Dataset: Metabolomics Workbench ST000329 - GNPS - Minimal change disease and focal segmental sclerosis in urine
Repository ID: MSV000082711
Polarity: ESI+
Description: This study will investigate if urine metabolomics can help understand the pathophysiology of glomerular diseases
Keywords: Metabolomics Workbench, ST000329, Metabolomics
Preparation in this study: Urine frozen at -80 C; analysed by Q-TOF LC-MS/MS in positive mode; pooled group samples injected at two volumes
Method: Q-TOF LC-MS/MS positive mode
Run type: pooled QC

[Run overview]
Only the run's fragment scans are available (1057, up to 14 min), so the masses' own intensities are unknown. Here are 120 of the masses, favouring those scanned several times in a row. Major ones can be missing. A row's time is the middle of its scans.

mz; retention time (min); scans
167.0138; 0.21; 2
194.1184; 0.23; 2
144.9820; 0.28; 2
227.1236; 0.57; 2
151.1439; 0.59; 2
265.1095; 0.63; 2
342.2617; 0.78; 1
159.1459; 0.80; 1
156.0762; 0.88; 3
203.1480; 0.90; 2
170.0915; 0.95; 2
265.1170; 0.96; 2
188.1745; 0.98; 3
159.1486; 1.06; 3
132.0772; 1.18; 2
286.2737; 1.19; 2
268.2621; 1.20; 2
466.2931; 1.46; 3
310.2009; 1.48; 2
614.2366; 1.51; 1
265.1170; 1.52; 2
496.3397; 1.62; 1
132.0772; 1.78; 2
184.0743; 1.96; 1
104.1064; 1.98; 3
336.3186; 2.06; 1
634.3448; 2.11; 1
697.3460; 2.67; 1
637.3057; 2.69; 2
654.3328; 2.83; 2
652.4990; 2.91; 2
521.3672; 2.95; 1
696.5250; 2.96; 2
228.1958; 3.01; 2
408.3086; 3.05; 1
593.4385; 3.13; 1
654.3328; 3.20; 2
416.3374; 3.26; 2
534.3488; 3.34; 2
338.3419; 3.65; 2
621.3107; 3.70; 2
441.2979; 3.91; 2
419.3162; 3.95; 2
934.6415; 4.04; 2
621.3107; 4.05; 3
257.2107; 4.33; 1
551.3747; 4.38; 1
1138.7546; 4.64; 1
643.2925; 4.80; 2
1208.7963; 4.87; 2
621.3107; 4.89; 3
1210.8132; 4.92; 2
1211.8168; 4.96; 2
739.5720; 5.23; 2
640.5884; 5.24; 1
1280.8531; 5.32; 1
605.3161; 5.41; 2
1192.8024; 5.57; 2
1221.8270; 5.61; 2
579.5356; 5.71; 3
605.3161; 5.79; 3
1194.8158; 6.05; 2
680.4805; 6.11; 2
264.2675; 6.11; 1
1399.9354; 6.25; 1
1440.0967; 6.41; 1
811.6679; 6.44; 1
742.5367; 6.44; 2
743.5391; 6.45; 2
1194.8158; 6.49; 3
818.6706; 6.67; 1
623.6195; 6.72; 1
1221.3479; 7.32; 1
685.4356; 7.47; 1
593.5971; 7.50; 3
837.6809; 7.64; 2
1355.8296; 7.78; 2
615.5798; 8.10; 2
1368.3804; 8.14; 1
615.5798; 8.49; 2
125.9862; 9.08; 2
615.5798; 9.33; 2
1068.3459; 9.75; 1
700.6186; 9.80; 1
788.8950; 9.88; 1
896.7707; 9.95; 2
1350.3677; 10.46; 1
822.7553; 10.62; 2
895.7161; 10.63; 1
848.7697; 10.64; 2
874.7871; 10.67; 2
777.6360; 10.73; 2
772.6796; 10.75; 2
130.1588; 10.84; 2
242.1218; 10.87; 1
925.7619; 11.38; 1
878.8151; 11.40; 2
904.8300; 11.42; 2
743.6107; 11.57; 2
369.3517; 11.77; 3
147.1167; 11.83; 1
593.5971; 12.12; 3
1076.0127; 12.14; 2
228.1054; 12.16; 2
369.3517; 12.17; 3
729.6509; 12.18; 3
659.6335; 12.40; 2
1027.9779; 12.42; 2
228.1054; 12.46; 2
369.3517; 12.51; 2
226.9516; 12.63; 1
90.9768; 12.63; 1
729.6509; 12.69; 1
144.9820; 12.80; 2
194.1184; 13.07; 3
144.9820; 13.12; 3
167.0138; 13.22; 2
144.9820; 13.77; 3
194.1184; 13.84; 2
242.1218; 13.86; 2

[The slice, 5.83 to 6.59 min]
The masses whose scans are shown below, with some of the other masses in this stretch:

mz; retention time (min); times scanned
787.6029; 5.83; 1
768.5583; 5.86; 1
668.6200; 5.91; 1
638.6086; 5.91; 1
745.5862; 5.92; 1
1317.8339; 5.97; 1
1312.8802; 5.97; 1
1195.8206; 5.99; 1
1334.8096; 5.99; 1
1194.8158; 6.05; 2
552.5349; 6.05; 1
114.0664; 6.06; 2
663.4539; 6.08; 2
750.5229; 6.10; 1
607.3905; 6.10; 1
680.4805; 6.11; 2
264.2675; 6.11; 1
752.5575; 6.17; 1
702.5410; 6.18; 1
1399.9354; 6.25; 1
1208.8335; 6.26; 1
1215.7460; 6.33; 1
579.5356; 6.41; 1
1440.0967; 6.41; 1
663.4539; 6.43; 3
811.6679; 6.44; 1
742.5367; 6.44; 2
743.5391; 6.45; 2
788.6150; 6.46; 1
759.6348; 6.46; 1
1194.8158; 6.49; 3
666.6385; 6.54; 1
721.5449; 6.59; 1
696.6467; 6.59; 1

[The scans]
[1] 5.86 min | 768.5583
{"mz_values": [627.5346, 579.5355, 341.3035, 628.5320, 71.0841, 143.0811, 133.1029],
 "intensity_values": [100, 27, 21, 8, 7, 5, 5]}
Tentatively the lipid PE 38:4 (C43H78NO8P, [M+H]+). (p = 0.65).
Peaks:
71.0841 = C5H11+
341.3035 = C21H41O3+
627.5346 = C41H71O4+

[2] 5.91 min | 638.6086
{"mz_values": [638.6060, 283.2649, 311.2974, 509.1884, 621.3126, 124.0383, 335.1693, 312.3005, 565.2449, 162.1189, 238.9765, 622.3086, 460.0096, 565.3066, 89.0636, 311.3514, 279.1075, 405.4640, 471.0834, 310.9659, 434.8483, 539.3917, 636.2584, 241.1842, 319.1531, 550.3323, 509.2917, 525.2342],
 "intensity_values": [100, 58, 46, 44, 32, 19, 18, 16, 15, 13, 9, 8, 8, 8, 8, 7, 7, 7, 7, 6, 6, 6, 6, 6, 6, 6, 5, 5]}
Best ion formula, uncertain: C40H80NO4+. This scan alone may not settle the call.

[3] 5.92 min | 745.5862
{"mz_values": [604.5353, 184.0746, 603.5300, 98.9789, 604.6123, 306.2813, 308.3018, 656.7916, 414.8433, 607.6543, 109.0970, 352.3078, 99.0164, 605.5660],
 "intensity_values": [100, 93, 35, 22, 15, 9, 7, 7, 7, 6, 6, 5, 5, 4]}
Best ion formula, uncertain: C41H82N2O7P+.

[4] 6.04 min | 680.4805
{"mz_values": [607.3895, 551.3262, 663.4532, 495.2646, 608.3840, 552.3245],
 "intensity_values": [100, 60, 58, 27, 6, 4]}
Likely Tris(2,4-di-tert-butylphenyl)phosphate, CC(C)(C)c1ccc(OP(=O)(Oc2ccc(C(C)(C)C)cc2C(C)(C)C)Oc2ccc(C(C)(C)C)cc2C(C)(C)C)c(C(C)(C)C)c1 (C42H63O4P, [M+NH4]+). (p = 0.78).
Ranked candidates for C42H63O4P [M+NH4]+:
0.78 Tris(2,4-di-tert-butylphenyl)phosphate, CC(C)(C)c1ccc(OP(=O)(Oc2ccc(C(C)(C)C)cc2C(C)(C)C)Oc2ccc(C(C)(C)C)cc2C(C)(C)C)c(C(C)(C)C)c1
0.22 other
Peaks:
495.2646 = C30H40O4P+
551.3262 = C34H48O4P+
552.3245 = C33H47NO4P+
607.3895 = C38H56O4P+ loss of C4H11N
608.3840 = C37H55NO4P+ loss of C5H12
663.4532 = C42H64O4P+ loss of NH3

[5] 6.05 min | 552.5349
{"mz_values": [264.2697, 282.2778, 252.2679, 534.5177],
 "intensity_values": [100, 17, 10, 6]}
The fragments point to ceramide: Cer 18:1;O2/17:0, C35H69NO3, [M+H]+.
Peaks:
252.2679 = C17H34N+
264.2697 = C18H34N+
282.2778 = C18H36NO+

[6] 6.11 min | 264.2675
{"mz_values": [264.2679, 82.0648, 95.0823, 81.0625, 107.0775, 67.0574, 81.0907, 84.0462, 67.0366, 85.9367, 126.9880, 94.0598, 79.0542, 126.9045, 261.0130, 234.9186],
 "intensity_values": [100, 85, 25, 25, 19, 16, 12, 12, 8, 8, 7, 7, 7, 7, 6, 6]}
Best ion formula, uncertain: C18H34N+.

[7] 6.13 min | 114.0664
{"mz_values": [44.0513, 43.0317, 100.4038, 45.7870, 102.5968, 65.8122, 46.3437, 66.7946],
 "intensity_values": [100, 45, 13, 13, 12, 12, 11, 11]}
Best ion formula, uncertain: C4H8N3O+. This scan alone may not settle the call. Some main peaks are unassigned, so the spectrum may be mixed.

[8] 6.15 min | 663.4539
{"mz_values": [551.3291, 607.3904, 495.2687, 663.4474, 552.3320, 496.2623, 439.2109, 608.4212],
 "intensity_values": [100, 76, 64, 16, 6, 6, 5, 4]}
Likely Tris(2,4-di-tert-butylphenyl)phosphate, CC(C)(C)c1ccc(OP(=O)(Oc2ccc(C(C)(C)C)cc2C(C)(C)C)Oc2ccc(C(C)(C)C)cc2C(C)(C)C)c(C(C)(C)C)c1 (C42H63O4P, [M+H]+). (p = 0.79). Likely class: Organic phosphoric acids and derivatives.
Ranked candidates for C42H63O4P [M+H]+:
0.79 Tris(2,4-di-tert-butylphenyl)phosphate, CC(C)(C)c1ccc(OP(=O)(Oc2ccc(C(C)(C)C)cc2C(C)(C)C)Oc2ccc(C(C)(C)C)cc2C(C)(C)C)c(C(C)(C)C)c1
0.21 other
Peaks:
551.3291 = C34H48O4P+
607.3904 = C38H56O4P+ loss of C4H8
663.4474 = precursor

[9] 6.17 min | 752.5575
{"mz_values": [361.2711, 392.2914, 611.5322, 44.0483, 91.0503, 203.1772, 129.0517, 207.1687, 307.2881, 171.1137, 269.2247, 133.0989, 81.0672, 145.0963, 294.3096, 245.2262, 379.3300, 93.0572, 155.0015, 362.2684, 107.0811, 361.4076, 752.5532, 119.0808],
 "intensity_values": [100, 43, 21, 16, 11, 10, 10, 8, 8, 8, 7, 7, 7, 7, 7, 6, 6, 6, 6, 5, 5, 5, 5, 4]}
C43H79NO7P+; most likely C43H78NO7P as [M+H]+. No structure assigned. (p = 0.90).
Peaks:
44.0483 = C2H6N+
203.1772 = C15H23+
245.2262 = C18H29+
269.2247 = C20H29+
361.2711 = C23H37O3+
362.2684 = C22H36NO3+
379.3300 = C21H48O3P+
752.5532 = precursor

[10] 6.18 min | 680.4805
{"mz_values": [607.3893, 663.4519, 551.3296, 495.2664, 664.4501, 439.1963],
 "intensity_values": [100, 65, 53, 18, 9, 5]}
Likely Tris(2,4-di-tert-butylphenyl)phosphate, CC(C)(C)c1ccc(OP(=O)(Oc2ccc(C(C)(C)C)cc2C(C)(C)C)Oc2ccc(C(C)(C)C)cc2C(C)(C)C)c(C(C)(C)C)c1 (C42H63O4P, [M+NH4]+). (p = 0.76).
Ranked candidates for C42H63O4P [M+NH4]+:
0.76 Tris(2,4-di-tert-butylphenyl)phosphate, CC(C)(C)c1ccc(OP(=O)(Oc2ccc(C(C)(C)C)cc2C(C)(C)C)Oc2ccc(C(C)(C)C)cc2C(C)(C)C)c(C(C)(C)C)c1
0.24 other
Peaks:
495.2664 = C30H40O4P+
551.3296 = C34H48O4P+
607.3893 = C38H56O4P+ loss of C4H11N
663.4519 = C42H64O4P+ loss of NH3
664.4501 = C41H63NO4P+ loss of CH4

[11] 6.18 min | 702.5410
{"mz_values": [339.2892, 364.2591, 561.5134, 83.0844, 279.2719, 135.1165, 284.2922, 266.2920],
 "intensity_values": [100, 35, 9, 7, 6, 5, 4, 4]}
The ion is C39H77NO7P+. (p = 1.00). Likely class: Glycerophospholipids.
Peaks:
83.0844 = C6H11+
135.1165 = C10H15+
284.2922 = C18H38NO+
339.2892 = C21H39O3+

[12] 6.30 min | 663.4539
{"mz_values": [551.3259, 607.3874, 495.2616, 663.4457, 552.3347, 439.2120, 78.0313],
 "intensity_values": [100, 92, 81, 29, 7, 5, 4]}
Likely Tris(2,4-di-tert-butylphenyl)phosphate, CC(C)(C)c1ccc(OP(=O)(Oc2ccc(C(C)(C)C)cc2C(C)(C)C)Oc2ccc(C(C)(C)C)cc2C(C)(C)C)c(C(C)(C)C)c1 (C42H63O4P, [M+H]+). (p = 0.75). Likely class: Organic phosphoric acids and derivatives.
Ranked candidates for C42H63O4P [M+H]+:
0.75 Tris(2,4-di-tert-butylphenyl)phosphate, CC(C)(C)c1ccc(OP(=O)(Oc2ccc(C(C)(C)C)cc2C(C)(C)C)Oc2ccc(C(C)(C)C)cc2C(C)(C)C)c(C(C)(C)C)c1
0.25 other
Peaks:
495.2616 = C30H40O4P+
551.3259 = C34H48O4P+
607.3874 = C38H56O4P+ loss of C4H8
663.4457 = precursor

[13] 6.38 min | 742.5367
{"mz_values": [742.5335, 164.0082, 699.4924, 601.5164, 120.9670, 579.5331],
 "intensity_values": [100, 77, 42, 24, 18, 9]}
Tentatively the lipid PE 34:0 (C39H78NO8P, [M+Na]+). (p = 0.57).
Peaks:
120.9670 = C2H2O4P+
164.0082 = C2H8NNaO4P+
601.5164 = C37H70NaO4+
699.4924 = C37H73NaO8P+ loss of C2H5N
742.5335 = precursor

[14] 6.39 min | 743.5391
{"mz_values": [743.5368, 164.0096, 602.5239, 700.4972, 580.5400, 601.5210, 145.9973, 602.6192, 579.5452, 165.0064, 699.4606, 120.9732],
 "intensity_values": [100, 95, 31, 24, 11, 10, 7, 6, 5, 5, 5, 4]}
Likely the lipid PE 34:0 (C39H78NO8P, [M+Na]+). The selected precursor is its M+1 isotope peak. (p = 0.83)

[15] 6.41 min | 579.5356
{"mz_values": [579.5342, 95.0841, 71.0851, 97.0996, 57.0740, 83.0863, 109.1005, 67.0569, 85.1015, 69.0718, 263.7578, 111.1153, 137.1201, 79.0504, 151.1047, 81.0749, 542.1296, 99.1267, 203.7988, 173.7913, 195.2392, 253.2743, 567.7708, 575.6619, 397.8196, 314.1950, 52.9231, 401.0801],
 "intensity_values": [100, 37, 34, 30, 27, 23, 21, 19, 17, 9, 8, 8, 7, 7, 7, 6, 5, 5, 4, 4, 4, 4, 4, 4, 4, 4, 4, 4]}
Best ion formula, uncertain: C37H71O4+. (p = 0.75).
Peaks:
71.0851 = C5H11+
83.0863 = C6H11+
85.1015 = C6H13+
95.0841 = C7H11+
97.0996 = C7H13+
109.1005 = C8H13+
111.1153 = C8H15+
579.5342 = precursor

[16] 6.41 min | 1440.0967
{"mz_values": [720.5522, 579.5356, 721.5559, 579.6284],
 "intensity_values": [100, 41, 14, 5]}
Elutes with scan 13, and the two masses fit one molecule, C39H78NO8P, as [M+Na]+ there and [2M+H]+ here. So this ion is probably C78H157N2O16P2+.

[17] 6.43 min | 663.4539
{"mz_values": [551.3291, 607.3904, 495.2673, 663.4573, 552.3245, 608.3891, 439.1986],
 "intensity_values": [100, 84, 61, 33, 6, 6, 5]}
Likely Tris(2,4-di-tert-butylphenyl)phosphate, CC(C)(C)c1ccc(OP(=O)(Oc2ccc(C(C)(C)C)cc2C(C)(C)C)Oc2ccc(C(C)(C)C)cc2C(C)(C)C)c(C(C)(C)C)c1 (C42H63O4P, [M+H]+). (p = 0.75).
Ranked candidates for C42H63O4P [M+H]+:
0.75 Tris(2,4-di-tert-butylphenyl)phosphate, CC(C)(C)c1ccc(OP(=O)(Oc2ccc(C(C)(C)C)cc2C(C)(C)C)Oc2ccc(C(C)(C)C)cc2C(C)(C)C)c(C(C)(C)C)c1
0.25 other
Peaks:
439.1986 = C26H32O4P+
495.2673 = C30H40O4P+
551.3291 = C34H48O4P+
607.3904 = C38H56O4P+ loss of C4H8
663.4573 = precursor

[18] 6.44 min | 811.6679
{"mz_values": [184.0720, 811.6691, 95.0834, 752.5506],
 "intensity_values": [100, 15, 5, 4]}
sphingomyelin; SM 42:3;O2; C47H91N2O6P; [M+H]+. Sum composition; the individual chains are not resolved.
Peaks:
184.0720 = C5H15NO4P+
811.6691 = precursor

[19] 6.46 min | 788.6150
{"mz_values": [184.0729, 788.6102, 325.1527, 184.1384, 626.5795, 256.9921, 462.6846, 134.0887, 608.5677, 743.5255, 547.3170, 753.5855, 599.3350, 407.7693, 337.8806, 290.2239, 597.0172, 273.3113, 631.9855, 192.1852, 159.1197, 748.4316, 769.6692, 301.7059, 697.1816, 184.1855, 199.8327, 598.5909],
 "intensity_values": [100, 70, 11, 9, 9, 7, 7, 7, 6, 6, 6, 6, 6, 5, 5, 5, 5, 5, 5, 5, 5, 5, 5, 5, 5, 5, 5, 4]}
Fragments are those of a phosphatidylcholine. Mass fits PC 36:1, C44H86NO8P, as [M+H]+. Sum composition; the individual chains are not resolved.
Peaks:
184.0729 = C5H15NO4P+
325.1527 = C17H26O4P+
598.5909 = C41H76NO+
788.6102 = precursor

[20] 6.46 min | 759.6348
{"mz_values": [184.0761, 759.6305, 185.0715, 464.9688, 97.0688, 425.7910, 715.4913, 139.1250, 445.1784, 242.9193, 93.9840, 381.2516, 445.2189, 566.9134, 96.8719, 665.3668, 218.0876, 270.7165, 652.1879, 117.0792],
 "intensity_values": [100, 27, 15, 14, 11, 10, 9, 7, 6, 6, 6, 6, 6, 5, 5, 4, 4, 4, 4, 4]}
Likely the lipid SM 38:1;O2 (C43H87N2O6P, [M+H]+). (p = 0.80).
Peaks:
184.0761 = C12H10NO+
759.6305 = precursor

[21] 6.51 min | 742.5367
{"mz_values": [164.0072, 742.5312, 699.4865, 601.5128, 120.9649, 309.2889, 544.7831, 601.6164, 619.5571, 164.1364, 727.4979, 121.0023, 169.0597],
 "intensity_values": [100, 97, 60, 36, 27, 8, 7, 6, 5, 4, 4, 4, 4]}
C39H78NNaO8P+; most likely C39H78NO8P as [M+Na]+. No structure assigned. (p = 0.82).
Peaks:
121.0023 = CH7NaO3P+
164.0072 = C2H8NNaO4P+
601.5128 = C37H70NaO4+
699.4865 = C37H73NaO8P+ loss of C2H5N
742.5312 = precursor

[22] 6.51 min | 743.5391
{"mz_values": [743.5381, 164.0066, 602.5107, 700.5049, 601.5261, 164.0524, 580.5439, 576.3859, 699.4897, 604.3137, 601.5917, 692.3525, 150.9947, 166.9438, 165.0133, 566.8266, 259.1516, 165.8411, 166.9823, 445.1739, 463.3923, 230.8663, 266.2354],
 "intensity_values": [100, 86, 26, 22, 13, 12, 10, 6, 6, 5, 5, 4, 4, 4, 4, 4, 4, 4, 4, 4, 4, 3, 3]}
Tentatively the lipid PE 34:0 (C39H78NO8P, [M+Na]+). The selected precursor is its M+1 isotope peak. (p = 0.66)

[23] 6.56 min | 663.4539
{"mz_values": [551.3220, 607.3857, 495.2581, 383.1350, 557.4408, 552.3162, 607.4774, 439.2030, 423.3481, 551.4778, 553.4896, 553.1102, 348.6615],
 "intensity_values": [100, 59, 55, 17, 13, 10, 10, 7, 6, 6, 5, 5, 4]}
Tentatively Tris(2,4-di-tert-butylphenyl)phosphate, CC(C)(C)c1ccc(OP(=O)(Oc2ccc(C(C)(C)C)cc2C(C)(C)C)Oc2ccc(C(C)(C)C)cc2C(C)(C)C)c(C(C)(C)C)c1 or a related isomer (C42H63O4P, [M+H]+). This scan alone may not settle the call. (p = 0.53).
Ranked candidates for C42H63O4P [M+H]+:
0.33 Tris(2,4-di-tert-butylphenyl)phosphate, CC(C)(C)c1ccc(OP(=O)(Oc2ccc(C(C)(C)C)cc2C(C)(C)C)Oc2ccc(C(C)(C)C)cc2C(C)(C)C)c(C(C)(C)C)c1
0.03 CC(C)(C)c1cc(OP(=O)(Oc2ccc(C(C)(C)C)cc2C(C)(C)C)Oc2ccc(C(C)(C)C)cc2C(C)(C)C)cc(C(C)(C)C)c1
0.64 other
Peaks:
439.2030 = C26H32O4P+
551.3220 = C34H48O4P+
607.3857 = C38H56O4P+ loss of C4H8

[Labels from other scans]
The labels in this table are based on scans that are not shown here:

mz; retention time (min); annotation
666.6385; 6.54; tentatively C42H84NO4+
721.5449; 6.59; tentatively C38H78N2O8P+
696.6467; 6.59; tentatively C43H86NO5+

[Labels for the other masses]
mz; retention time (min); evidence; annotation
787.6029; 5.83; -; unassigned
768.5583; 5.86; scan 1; tentatively PE 38:4, C43H78NO8P [M+H]+
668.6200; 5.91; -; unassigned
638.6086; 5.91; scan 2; tentatively C40H80NO4+
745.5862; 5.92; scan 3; tentatively C41H82N2O7P+
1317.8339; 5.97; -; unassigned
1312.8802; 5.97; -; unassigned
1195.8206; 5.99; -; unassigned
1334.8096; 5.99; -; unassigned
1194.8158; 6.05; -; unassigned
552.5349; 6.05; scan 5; Cer 18:1;O2/17:0, C35H69NO3 [M+H]+
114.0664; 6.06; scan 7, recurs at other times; tentatively C4H8N3O+ (the spectrum may be mixed) (perhaps background, or a peak's tail)
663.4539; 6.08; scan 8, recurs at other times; likely Tris(2,4-di-tert-butylphenyl)phosphate, C42H63O4P [M+H]+, usually a lab contaminant (perhaps background, or a peak's tail)
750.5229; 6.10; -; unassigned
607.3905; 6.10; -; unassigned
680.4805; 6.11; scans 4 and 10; likely Tris(2,4-di-tert-butylphenyl)phosphate, C42H63O4P [M+NH4]+, usually a lab contaminant
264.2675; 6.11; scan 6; tentatively C18H34N+
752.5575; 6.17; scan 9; probably C43H78NO7P [M+H]+
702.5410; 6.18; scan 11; C39H77NO7P+
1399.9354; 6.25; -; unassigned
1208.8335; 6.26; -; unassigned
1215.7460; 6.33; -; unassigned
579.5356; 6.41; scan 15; tentatively C37H71O4+
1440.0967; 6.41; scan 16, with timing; probably [2M+H]+ of the molecule that gives 742.5367 (tentatively PE 34:0)
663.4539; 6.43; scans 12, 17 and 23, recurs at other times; likely Tris(2,4-di-tert-butylphenyl)phosphate, C42H63O4P [M+H]+, usually a lab contaminant (perhaps background, or a peak's tail)
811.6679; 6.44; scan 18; SM 42:3;O2, C47H91N2O6P [M+H]+
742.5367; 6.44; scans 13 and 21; tentatively PE 34:0, C39H78NO8P [M+Na]+
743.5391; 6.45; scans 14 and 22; perhaps an isotope peak of C39H78NNaO8P+
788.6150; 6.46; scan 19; PC 36:1, C44H86NO8P [M+H]+
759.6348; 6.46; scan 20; likely SM 38:1;O2, C43H87N2O6P [M+H]+
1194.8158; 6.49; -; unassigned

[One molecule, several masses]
- At 6.44 min, 2 masses probably come from one molecule, tentatively PE 34:0 (C39H78NO8P): 742.5367 [M+Na]+ and 1440.0967 [2M+H]+.